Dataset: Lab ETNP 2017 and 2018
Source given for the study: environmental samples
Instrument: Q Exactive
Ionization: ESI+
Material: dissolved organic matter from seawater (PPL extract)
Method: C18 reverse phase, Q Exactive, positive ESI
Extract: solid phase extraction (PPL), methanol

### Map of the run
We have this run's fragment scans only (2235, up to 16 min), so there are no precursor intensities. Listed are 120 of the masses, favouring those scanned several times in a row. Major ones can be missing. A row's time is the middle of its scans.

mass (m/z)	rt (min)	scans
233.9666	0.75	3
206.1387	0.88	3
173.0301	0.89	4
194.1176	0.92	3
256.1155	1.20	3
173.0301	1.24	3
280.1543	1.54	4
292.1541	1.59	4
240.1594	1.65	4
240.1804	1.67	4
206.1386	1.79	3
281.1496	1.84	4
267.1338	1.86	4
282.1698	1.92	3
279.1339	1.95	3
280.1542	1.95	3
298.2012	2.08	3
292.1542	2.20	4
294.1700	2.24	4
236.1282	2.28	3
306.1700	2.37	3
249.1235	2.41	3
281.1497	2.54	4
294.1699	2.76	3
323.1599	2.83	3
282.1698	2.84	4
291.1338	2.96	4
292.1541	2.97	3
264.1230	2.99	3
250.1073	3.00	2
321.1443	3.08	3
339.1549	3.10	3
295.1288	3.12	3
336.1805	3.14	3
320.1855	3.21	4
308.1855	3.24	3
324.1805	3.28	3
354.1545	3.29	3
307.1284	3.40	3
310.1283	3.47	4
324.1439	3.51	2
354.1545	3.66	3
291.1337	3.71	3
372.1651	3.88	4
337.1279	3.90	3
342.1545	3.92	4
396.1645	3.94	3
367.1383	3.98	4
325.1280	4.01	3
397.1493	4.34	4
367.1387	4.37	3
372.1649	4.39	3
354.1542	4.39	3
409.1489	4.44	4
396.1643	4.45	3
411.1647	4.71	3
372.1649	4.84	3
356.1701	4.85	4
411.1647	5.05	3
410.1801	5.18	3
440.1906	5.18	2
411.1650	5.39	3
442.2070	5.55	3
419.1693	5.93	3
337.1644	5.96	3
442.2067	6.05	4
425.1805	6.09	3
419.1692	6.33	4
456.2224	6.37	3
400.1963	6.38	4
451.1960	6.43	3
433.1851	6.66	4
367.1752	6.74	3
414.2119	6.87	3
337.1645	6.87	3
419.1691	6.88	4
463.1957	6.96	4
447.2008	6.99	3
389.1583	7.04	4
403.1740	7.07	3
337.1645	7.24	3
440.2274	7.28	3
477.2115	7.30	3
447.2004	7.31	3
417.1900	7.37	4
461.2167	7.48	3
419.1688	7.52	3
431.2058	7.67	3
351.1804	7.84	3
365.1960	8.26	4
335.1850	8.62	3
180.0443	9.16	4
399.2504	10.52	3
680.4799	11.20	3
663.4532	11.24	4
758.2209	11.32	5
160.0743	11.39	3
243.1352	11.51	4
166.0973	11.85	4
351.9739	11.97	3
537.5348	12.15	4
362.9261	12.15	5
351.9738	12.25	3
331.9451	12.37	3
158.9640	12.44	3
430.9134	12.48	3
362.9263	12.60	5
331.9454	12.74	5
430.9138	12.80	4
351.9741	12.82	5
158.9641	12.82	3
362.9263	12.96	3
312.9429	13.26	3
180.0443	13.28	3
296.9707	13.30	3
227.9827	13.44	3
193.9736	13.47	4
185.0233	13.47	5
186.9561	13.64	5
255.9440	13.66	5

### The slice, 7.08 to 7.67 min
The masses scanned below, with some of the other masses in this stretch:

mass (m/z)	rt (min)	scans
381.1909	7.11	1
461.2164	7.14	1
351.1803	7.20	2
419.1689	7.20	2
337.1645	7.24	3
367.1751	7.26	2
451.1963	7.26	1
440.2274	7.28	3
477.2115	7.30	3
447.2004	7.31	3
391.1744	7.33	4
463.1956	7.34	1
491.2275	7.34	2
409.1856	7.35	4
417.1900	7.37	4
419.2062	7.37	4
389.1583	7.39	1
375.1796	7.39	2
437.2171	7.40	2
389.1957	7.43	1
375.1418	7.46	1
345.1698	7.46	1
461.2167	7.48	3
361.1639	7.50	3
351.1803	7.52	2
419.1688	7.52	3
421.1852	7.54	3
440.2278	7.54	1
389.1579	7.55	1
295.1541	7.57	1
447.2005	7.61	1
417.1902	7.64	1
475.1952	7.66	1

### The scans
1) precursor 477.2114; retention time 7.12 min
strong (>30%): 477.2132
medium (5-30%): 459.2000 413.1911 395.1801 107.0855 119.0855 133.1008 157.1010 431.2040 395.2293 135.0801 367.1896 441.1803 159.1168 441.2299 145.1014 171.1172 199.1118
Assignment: Ion formula C25H33O9+; adduct and structure open.
Peaks: 477.2132 = C25H33O9+ precursor | 459.2000 = C25H31O8+ | 367.1896 = C23H27O4+ | 199.1118 = C14H15O+ | 171.1172 = C13H15+ | 159.1168 = C12H15+ | 157.1010 = C12H13+ | 145.1014 = C11H13+ | 135.0801 = C9H11O+ | 133.1008 = C10H13+ | 119.0855 = C9H11+ | 107.0855 = C8H11+

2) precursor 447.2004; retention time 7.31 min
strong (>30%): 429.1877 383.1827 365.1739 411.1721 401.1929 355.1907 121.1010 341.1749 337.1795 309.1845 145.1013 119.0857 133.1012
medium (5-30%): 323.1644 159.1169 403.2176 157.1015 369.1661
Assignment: Low-mass fragments fit 159.1169 C12H15+, 157.1015 C12H13+, 145.1013 C11H13+, 133.1012 C10H13+, 121.1010 C9H13+, 119.0857 C9H11+. Formula: undetermined. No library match.

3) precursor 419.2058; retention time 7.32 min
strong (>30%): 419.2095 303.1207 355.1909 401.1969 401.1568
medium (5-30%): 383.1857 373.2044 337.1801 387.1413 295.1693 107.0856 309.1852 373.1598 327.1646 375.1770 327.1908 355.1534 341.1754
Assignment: Ion formula C23H31O7+; adduct and structure open.
Peaks: 419.2095 = C23H31O7+ precursor | 401.1969 = C23H29O6+ | 383.1857 = C23H27O5+ | 355.1909 = C22H27O4+ | 355.1534 = C21H23O5+ | 341.1754 = C21H25O4+ | 337.1801 = C22H25O3+ | 309.1852 = C21H25O2+ | 295.1693 = C20H23O2+ | 107.0856 = C8H11+

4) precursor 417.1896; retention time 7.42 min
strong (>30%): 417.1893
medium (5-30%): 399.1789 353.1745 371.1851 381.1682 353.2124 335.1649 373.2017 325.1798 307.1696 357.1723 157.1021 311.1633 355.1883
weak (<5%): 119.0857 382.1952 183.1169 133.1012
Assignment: Ion formula C23H29O7+; adduct and structure open. This scan alone may not settle the call.
Peaks: 417.1893 = C23H29O7+ precursor | 373.2017 = C22H29O5+ | 371.1851 = C22H27O5+ | 353.1745 = C22H25O4+ | 335.1649 = C22H23O3+ | 325.1798 = C21H25O3+ | 311.1633 = C20H23O3+ | 307.1696 = C21H23O2+ | 183.1169 = C14H15+ | 157.1021 = C12H13+ | 133.1012 = C10H13+ | 119.0857 = C9H11+

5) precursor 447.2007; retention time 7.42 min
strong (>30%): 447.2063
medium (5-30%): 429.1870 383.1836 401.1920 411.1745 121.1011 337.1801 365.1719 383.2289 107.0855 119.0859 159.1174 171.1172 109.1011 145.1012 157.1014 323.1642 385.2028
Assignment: Low-mass fragments fit 171.1172 C13H15+, 157.1014 C12H13+, 145.1012 C11H13+, 121.1011 C9H13+, 119.0859 C9H11+, 109.1011 C8H13+, 107.0855 C8H11+. Formula: undetermined. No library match.

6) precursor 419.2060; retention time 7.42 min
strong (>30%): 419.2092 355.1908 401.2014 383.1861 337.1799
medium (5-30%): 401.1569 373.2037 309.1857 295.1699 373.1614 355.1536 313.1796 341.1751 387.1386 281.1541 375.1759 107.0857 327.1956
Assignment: Likely formula C23H30O7 ([M+H]+, ion C23H31O7+).
Peaks: 419.2092 = C23H31O7+ precursor | 383.1861 = C23H27O5+ | 355.1908 = C22H27O4+ | 355.1536 = C21H23O5+ | 341.1751 = C21H25O4+ | 337.1799 = C22H25O3+ | 327.1956 = C21H27O3+ | 313.1796 = C20H25O3+ | 309.1857 = C21H25O2+ | 295.1699 = C20H23O2+ | 281.1541 = C19H21O2+ | 107.0857 = C8H11+

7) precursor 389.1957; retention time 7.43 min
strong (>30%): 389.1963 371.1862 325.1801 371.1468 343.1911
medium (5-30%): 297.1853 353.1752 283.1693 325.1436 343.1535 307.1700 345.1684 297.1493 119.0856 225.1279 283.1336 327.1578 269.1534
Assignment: Likely formula C22H28O6 ([M+H]+, ion C22H29O6+).
Peaks: 389.1963 = C22H29O6+ precursor | 371.1862 = C22H27O5+ | 353.1752 = C22H25O4+ | 343.1911 = C21H27O4+ | 343.1535 = C20H23O5+ | 325.1801 = C21H25O3+ | 325.1436 = C20H21O4+ | 307.1700 = C21H23O2+ | 297.1853 = C20H25O2+ | 297.1493 = C19H21O3+ | 283.1693 = C19H23O2+ | 283.1336 = C18H19O3+ | 269.1534 = C18H21O2+ | 225.1279 = C16H17O+ | 119.0856 = C9H11+

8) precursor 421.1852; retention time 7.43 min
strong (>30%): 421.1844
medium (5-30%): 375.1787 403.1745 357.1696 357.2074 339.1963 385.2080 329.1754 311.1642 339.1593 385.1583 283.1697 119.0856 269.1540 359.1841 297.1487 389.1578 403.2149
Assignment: Likely formula C22H28O8 ([M+H]+, ion C22H29O8+).
Peaks: 421.1844 = C22H29O8+ precursor | 403.1745 = C22H27O7+ | 357.1696 = C21H25O5+ | 339.1593 = C21H23O4+ | 329.1754 = C20H25O4+ | 311.1642 = C20H23O3+ | 297.1487 = C19H21O3+ | 283.1697 = C19H23O2+ | 269.1540 = C18H21O2+ | 119.0856 = C9H11+

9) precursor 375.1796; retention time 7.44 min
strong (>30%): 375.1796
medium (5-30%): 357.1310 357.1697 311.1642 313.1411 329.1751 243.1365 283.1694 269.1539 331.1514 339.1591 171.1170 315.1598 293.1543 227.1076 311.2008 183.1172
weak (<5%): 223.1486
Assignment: Ion formula C21H27O6+; adduct and structure open.
Peaks: 375.1796 = C21H27O6+ precursor | 357.1697 = C21H25O5+ | 339.1591 = C21H23O4+ | 329.1751 = C20H25O4+ | 315.1598 = C19H23O4+ | 311.1642 = C20H23O3+ | 293.1543 = C20H21O2+ | 283.1694 = C19H23O2+ | 269.1539 = C18H21O2+ | 227.1076 = C15H15O2+ | 223.1486 = C17H19+ | 183.1172 = C14H15+ | 171.1170 = C13H15+

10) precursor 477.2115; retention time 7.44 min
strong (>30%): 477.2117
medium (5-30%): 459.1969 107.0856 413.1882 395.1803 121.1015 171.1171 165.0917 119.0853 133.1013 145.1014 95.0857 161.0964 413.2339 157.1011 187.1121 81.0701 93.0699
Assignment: Ion formula probably C25H33O9+.
Peaks: 477.2117 = C25H33O9+ precursor | 187.1121 = C13H15O+ | 171.1171 = C13H15+ | 165.0917 = C10H13O2+ | 161.0964 = C11H13O+ | 157.1011 = C12H13+ | 145.1014 = C11H13+ | 133.1013 = C10H13+ | 121.1015 = C9H13+ | 119.0853 = C9H11+ | 107.0856 = C8H11+ | 95.0857 = C7H11+ | 93.0699 = C7H9+ | 81.0701 = C6H9+

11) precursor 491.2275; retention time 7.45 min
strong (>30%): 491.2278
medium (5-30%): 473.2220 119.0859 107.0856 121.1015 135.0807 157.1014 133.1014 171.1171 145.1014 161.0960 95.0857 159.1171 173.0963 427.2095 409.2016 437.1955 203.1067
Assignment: Likely formula C26H34O9 ([M+H]+, ion C26H35O9+).
Peaks: 491.2278 = C26H35O9+ precursor | 437.1955 = C26H29O6+ | 409.2016 = C25H29O5+ | 203.1067 = C13H15O2+ | 173.0963 = C12H13O+ | 171.1171 = C13H15+ | 161.0960 = C11H13O+ | 159.1171 = C12H15+ | 157.1014 = C12H13+ | 145.1014 = C11H13+ | 135.0807 = C9H11O+ | 133.1014 = C10H13+ | 121.1015 = C9H13+ | 119.0859 = C9H11+ | 107.0856 = C8H11+ | 95.0857 = C7H11+
Possible structures for C26H34O9 [M+H]+ (probability): Terreusterpene D, C=C1CC2C3(C)CCC(=O)C(C)(C)C3C(=O)C3(O)OC(=O)C(C1(C)C(=O)C(C)(O)C(=O)OC)C23C, p=19% | something else, p=81%

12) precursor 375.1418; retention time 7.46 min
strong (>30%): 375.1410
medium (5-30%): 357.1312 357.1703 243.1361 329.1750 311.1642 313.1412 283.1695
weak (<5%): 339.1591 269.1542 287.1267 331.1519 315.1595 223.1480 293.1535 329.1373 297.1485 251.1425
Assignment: Ion formula C18H24NaO7+; adduct and structure open. This scan alone may not settle the call.
Peaks: 375.1410 = C18H24NaO7+ precursor | 357.1312 = C18H22NaO6+ | 331.1519 = C17H24NaO5+ | 313.1412 = C17H22NaO4+ | 243.1361 = C14H20NaO2+ | 223.1480 = C17H19+

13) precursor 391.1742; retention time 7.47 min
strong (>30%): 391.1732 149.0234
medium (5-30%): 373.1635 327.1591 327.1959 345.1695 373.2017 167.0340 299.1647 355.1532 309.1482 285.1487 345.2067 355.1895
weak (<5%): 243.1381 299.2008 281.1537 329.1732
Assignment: Likely formula C21H26O7 ([M+H]+, ion C21H27O7+).
Peaks: 391.1732 = C21H27O7+ precursor | 373.1635 = C21H25O6+ | 355.1532 = C21H23O5+ | 345.1695 = C20H25O5+ | 327.1591 = C20H23O4+ | 309.1482 = C20H21O3+ | 299.1647 = C19H23O3+ | 285.1487 = C18H21O3+ | 281.1537 = C19H21O2+ | 243.1381 = C16H19O2+ | 167.0340 = C8H7O4+ | 149.0234 = C8H5O3+

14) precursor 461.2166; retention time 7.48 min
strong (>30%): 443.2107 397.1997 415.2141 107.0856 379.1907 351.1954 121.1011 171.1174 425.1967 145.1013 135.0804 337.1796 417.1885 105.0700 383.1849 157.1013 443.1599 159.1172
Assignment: Likely formula C25H32O8 ([M+H]+, ion C25H33O8+).
Peaks: 425.1967 = C25H29O6+ | 383.1849 = C23H27O5+ | 379.1907 = C24H27O4+ | 351.1954 = C23H27O3+ | 337.1796 = C22H25O3+ | 171.1174 = C13H15+ | 159.1172 = C12H15+ | 157.1013 = C12H13+ | 145.1013 = C11H13+ | 135.0804 = C9H11O+ | 121.1011 = C9H13+ | 107.0856 = C8H11+ | 105.0700 = C8H9+

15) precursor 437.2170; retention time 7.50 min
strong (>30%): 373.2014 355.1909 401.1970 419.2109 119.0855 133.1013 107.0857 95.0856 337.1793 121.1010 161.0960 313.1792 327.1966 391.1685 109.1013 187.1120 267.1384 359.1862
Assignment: Likely formula C23H32O8 ([M+H]+, ion C23H33O8+).
Peaks: 401.1970 = C23H29O6+ | 373.2014 = C22H29O5+ | 359.1862 = C21H27O5+ | 355.1909 = C22H27O4+ | 337.1793 = C22H25O3+ | 313.1792 = C20H25O3+ | 187.1120 = C13H15O+ | 161.0960 = C11H13O+ | 133.1013 = C10H13+ | 121.1010 = C9H13+ | 119.0855 = C9H11+ | 109.1013 = C8H13+ | 107.0857 = C8H11+ | 95.0856 = C7H11+

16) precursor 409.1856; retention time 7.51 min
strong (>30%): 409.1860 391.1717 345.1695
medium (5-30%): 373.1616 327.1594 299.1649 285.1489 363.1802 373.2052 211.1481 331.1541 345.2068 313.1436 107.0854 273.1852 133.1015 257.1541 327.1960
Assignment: Likely formula C21H28O8 ([M+H]+, ion C21H29O8+).
Peaks: 409.1860 = C21H29O8+ precursor | 363.1802 = C20H27O6+ | 345.1695 = C20H25O5+ | 331.1541 = C19H23O5+ | 327.1594 = C20H23O4+ | 313.1436 = C19H21O4+ | 299.1649 = C19H23O3+ | 285.1489 = C18H21O3+ | 273.1852 = C18H25O2+ | 257.1541 = C17H21O2+ | 211.1481 = C16H19+ | 133.1015 = C10H13+ | 107.0854 = C8H11+

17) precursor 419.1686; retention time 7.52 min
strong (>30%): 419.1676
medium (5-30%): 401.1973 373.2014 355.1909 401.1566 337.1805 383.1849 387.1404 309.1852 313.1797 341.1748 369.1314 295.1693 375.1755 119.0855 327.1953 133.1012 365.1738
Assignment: Ion formula C22H27O8+; adduct and structure open. This scan alone may not settle the call.
Peaks: 419.1676 = C22H27O8+ precursor | 341.1748 = C21H25O4+ | 313.1797 = C20H25O3+ | 295.1693 = C20H23O2+ | 133.1012 = C10H13+ | 119.0855 = C9H11+

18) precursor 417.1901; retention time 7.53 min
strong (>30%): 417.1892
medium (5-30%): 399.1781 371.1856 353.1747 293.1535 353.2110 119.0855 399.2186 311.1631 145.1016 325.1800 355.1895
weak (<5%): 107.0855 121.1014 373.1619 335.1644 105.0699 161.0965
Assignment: Ion formula C23H29O7+; adduct and structure open. This scan alone may not settle the call.
Peaks: 417.1892 = C23H29O7+ precursor | 371.1856 = C22H27O5+ | 355.1895 = C22H27O4+ | 353.1747 = C22H25O4+ | 335.1644 = C22H23O3+ | 325.1800 = C21H25O3+ | 293.1535 = C20H21O2+ | 161.0965 = C11H13O+ | 145.1016 = C11H13+ | 121.1014 = C9H13+ | 119.0855 = C9H11+ | 107.0855 = C8H11+ | 105.0699 = C8H9+

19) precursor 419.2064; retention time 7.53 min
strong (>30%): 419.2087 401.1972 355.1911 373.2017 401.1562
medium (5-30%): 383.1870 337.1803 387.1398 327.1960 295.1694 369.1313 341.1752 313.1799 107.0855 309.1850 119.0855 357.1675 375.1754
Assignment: Ion formula C23H31O7+; adduct and structure open.
Peaks: 419.2087 = C23H31O7+ precursor | 373.2017 = C22H29O5+ | 355.1911 = C22H27O4+ | 341.1752 = C21H25O4+ | 337.1803 = C22H25O3+ | 327.1960 = C21H27O3+ | 313.1799 = C20H25O3+ | 309.1850 = C21H25O2+ | 295.1694 = C20H23O2+ | 119.0855 = C9H11+ | 107.0855 = C8H11+

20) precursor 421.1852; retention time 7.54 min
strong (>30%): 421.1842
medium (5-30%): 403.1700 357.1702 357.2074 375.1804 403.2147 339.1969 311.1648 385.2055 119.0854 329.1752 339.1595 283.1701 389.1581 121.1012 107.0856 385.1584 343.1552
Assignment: Likely formula C22H28O8 ([M+H]+, ion C22H29O8+).
Peaks: 421.1842 = C22H29O8+ precursor | 375.1804 = C21H27O6+ | 357.1702 = C21H25O5+ | 339.1595 = C21H23O4+ | 329.1752 = C20H25O4+ | 311.1648 = C20H23O3+ | 283.1701 = C19H23O2+ | 121.1012 = C9H13+ | 119.0854 = C9H11+ | 107.0856 = C8H11+
Possible structures for C22H28O8 [M+H]+ (probability): CC1CC12C(=O)C1=C(C(=O)C2O)C2(C)CCCC(C)(CC(=O)O)C2C(O)C1OC=O, p=10% | something else, p=90%

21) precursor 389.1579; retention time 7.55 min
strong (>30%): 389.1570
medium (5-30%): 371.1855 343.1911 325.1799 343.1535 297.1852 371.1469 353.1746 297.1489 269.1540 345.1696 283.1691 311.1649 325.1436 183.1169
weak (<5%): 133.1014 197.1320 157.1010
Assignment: Ion formula probably C19H26NaO7+.

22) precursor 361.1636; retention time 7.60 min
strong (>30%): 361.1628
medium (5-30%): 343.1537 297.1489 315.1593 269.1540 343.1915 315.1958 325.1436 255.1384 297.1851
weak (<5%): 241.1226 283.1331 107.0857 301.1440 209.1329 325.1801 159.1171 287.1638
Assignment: Likely formula C20H24O6 ([M+H]+, ion C20H25O6+).
Peaks: 361.1628 = C20H25O6+ precursor | 343.1537 = C20H23O5+ | 325.1436 = C20H21O4+ | 315.1593 = C19H23O4+ | 301.1440 = C18H21O4+ | 297.1489 = C19H21O3+ | 287.1638 = C18H23O3+ | 283.1331 = C18H19O3+ | 269.1540 = C18H21O2+ | 255.1384 = C17H19O2+ | 241.1226 = C16H17O2+ | 209.1329 = C16H17+ | 159.1171 = C12H15+ | 107.0857 = C8H11+

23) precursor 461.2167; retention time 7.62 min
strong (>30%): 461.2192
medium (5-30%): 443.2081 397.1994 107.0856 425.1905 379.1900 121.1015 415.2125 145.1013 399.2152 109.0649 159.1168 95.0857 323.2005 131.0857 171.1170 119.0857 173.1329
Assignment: Likely formula C25H32O8 ([M+H]+, ion C25H33O8+).
Peaks: 461.2192 = C25H33O8+ precursor | 415.2125 = C24H31O6+ | 379.1900 = C24H27O4+ | 323.2005 = C22H27O2+ | 173.1329 = C13H17+ | 171.1170 = C13H15+ | 159.1168 = C12H15+ | 145.1013 = C11H13+ | 131.0857 = C10H11+ | 121.1015 = C9H13+ | 119.0857 = C9H11+ | 109.0649 = C7H9O+ | 107.0856 = C8H11+ | 95.0857 = C7H11+

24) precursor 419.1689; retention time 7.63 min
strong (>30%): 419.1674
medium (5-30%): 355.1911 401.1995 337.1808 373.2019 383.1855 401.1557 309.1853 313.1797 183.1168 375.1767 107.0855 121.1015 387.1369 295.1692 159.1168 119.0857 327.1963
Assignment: Low-mass fragments fit 159.1168 C12H15+, 121.1015 C9H13+, 119.0857 C9H11+, 107.0855 C8H11+. Formula: undetermined. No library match.

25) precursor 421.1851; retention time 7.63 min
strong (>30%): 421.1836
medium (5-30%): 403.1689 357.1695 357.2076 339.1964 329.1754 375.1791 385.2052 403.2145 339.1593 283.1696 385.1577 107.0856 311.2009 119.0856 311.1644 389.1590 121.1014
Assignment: Ion formula probably C22H29O8+.
Peaks: 421.1836 = C22H29O8+ precursor | 389.1590 = C21H25O7+ | 375.1791 = C21H27O6+ | 357.1695 = C21H25O5+ | 339.1593 = C21H23O4+ | 329.1754 = C20H25O4+ | 311.1644 = C20H23O3+ | 283.1696 = C19H23O2+ | 121.1014 = C9H13+ | 119.0856 = C9H11+ | 107.0856 = C8H11+
Possible structures for C22H28O8 [M+H]+ (probability): Castaneiolide, CCCCCC1CC2=C(C(=O)OC2=O)C(O)C(O)(CCCC)CC2=C1C(=O)OC2=O, p=12% | CC1CC12C(=O)C1=C(C(=O)C2O)C2(C)CCCC(C)(CC(=O)O)C2C(O)C1OC=O, p=4% | something else, p=84%

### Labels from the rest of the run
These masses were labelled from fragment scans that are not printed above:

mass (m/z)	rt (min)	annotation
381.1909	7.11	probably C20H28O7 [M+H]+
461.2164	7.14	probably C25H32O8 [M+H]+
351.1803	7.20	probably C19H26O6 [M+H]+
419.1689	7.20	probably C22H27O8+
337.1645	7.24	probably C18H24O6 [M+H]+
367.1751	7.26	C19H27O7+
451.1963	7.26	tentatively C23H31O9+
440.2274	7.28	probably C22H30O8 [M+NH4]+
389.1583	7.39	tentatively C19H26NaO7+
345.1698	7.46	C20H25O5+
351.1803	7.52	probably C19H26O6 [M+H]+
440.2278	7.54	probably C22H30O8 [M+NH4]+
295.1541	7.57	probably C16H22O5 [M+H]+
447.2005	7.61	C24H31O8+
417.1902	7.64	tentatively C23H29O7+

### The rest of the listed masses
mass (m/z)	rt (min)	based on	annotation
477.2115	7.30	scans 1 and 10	C25H33O9+
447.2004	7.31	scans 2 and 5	not assigned
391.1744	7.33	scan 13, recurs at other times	probably C21H26O7 [M+H]+ (perhaps background, or a peak's tail)
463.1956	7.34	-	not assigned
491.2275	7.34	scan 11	probably C26H34O9 [M+H]+
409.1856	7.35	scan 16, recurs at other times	probably C21H28O8 [M+H]+ (perhaps background, or a peak's tail)
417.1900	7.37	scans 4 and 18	probably C23H29O7+
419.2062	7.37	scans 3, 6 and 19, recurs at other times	probably C23H30O7 [M+H]+ (perhaps background, or a peak's tail)
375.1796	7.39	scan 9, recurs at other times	C21H27O6+ (perhaps background, or a peak's tail)
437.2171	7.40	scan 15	probably C23H32O8 [M+H]+
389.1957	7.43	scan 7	probably C22H28O6 [M+H]+
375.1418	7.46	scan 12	probably C18H24NaO7+
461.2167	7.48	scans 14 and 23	probably C25H32O8 [M+H]+
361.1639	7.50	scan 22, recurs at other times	probably C20H24O6 [M+H]+ (perhaps background, or a peak's tail)
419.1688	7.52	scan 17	probably C22H27O8+
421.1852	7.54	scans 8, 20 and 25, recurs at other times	probably C22H28O8 [M+H]+ (perhaps background, or a peak's tail)
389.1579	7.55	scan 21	tentatively C19H26NaO7+
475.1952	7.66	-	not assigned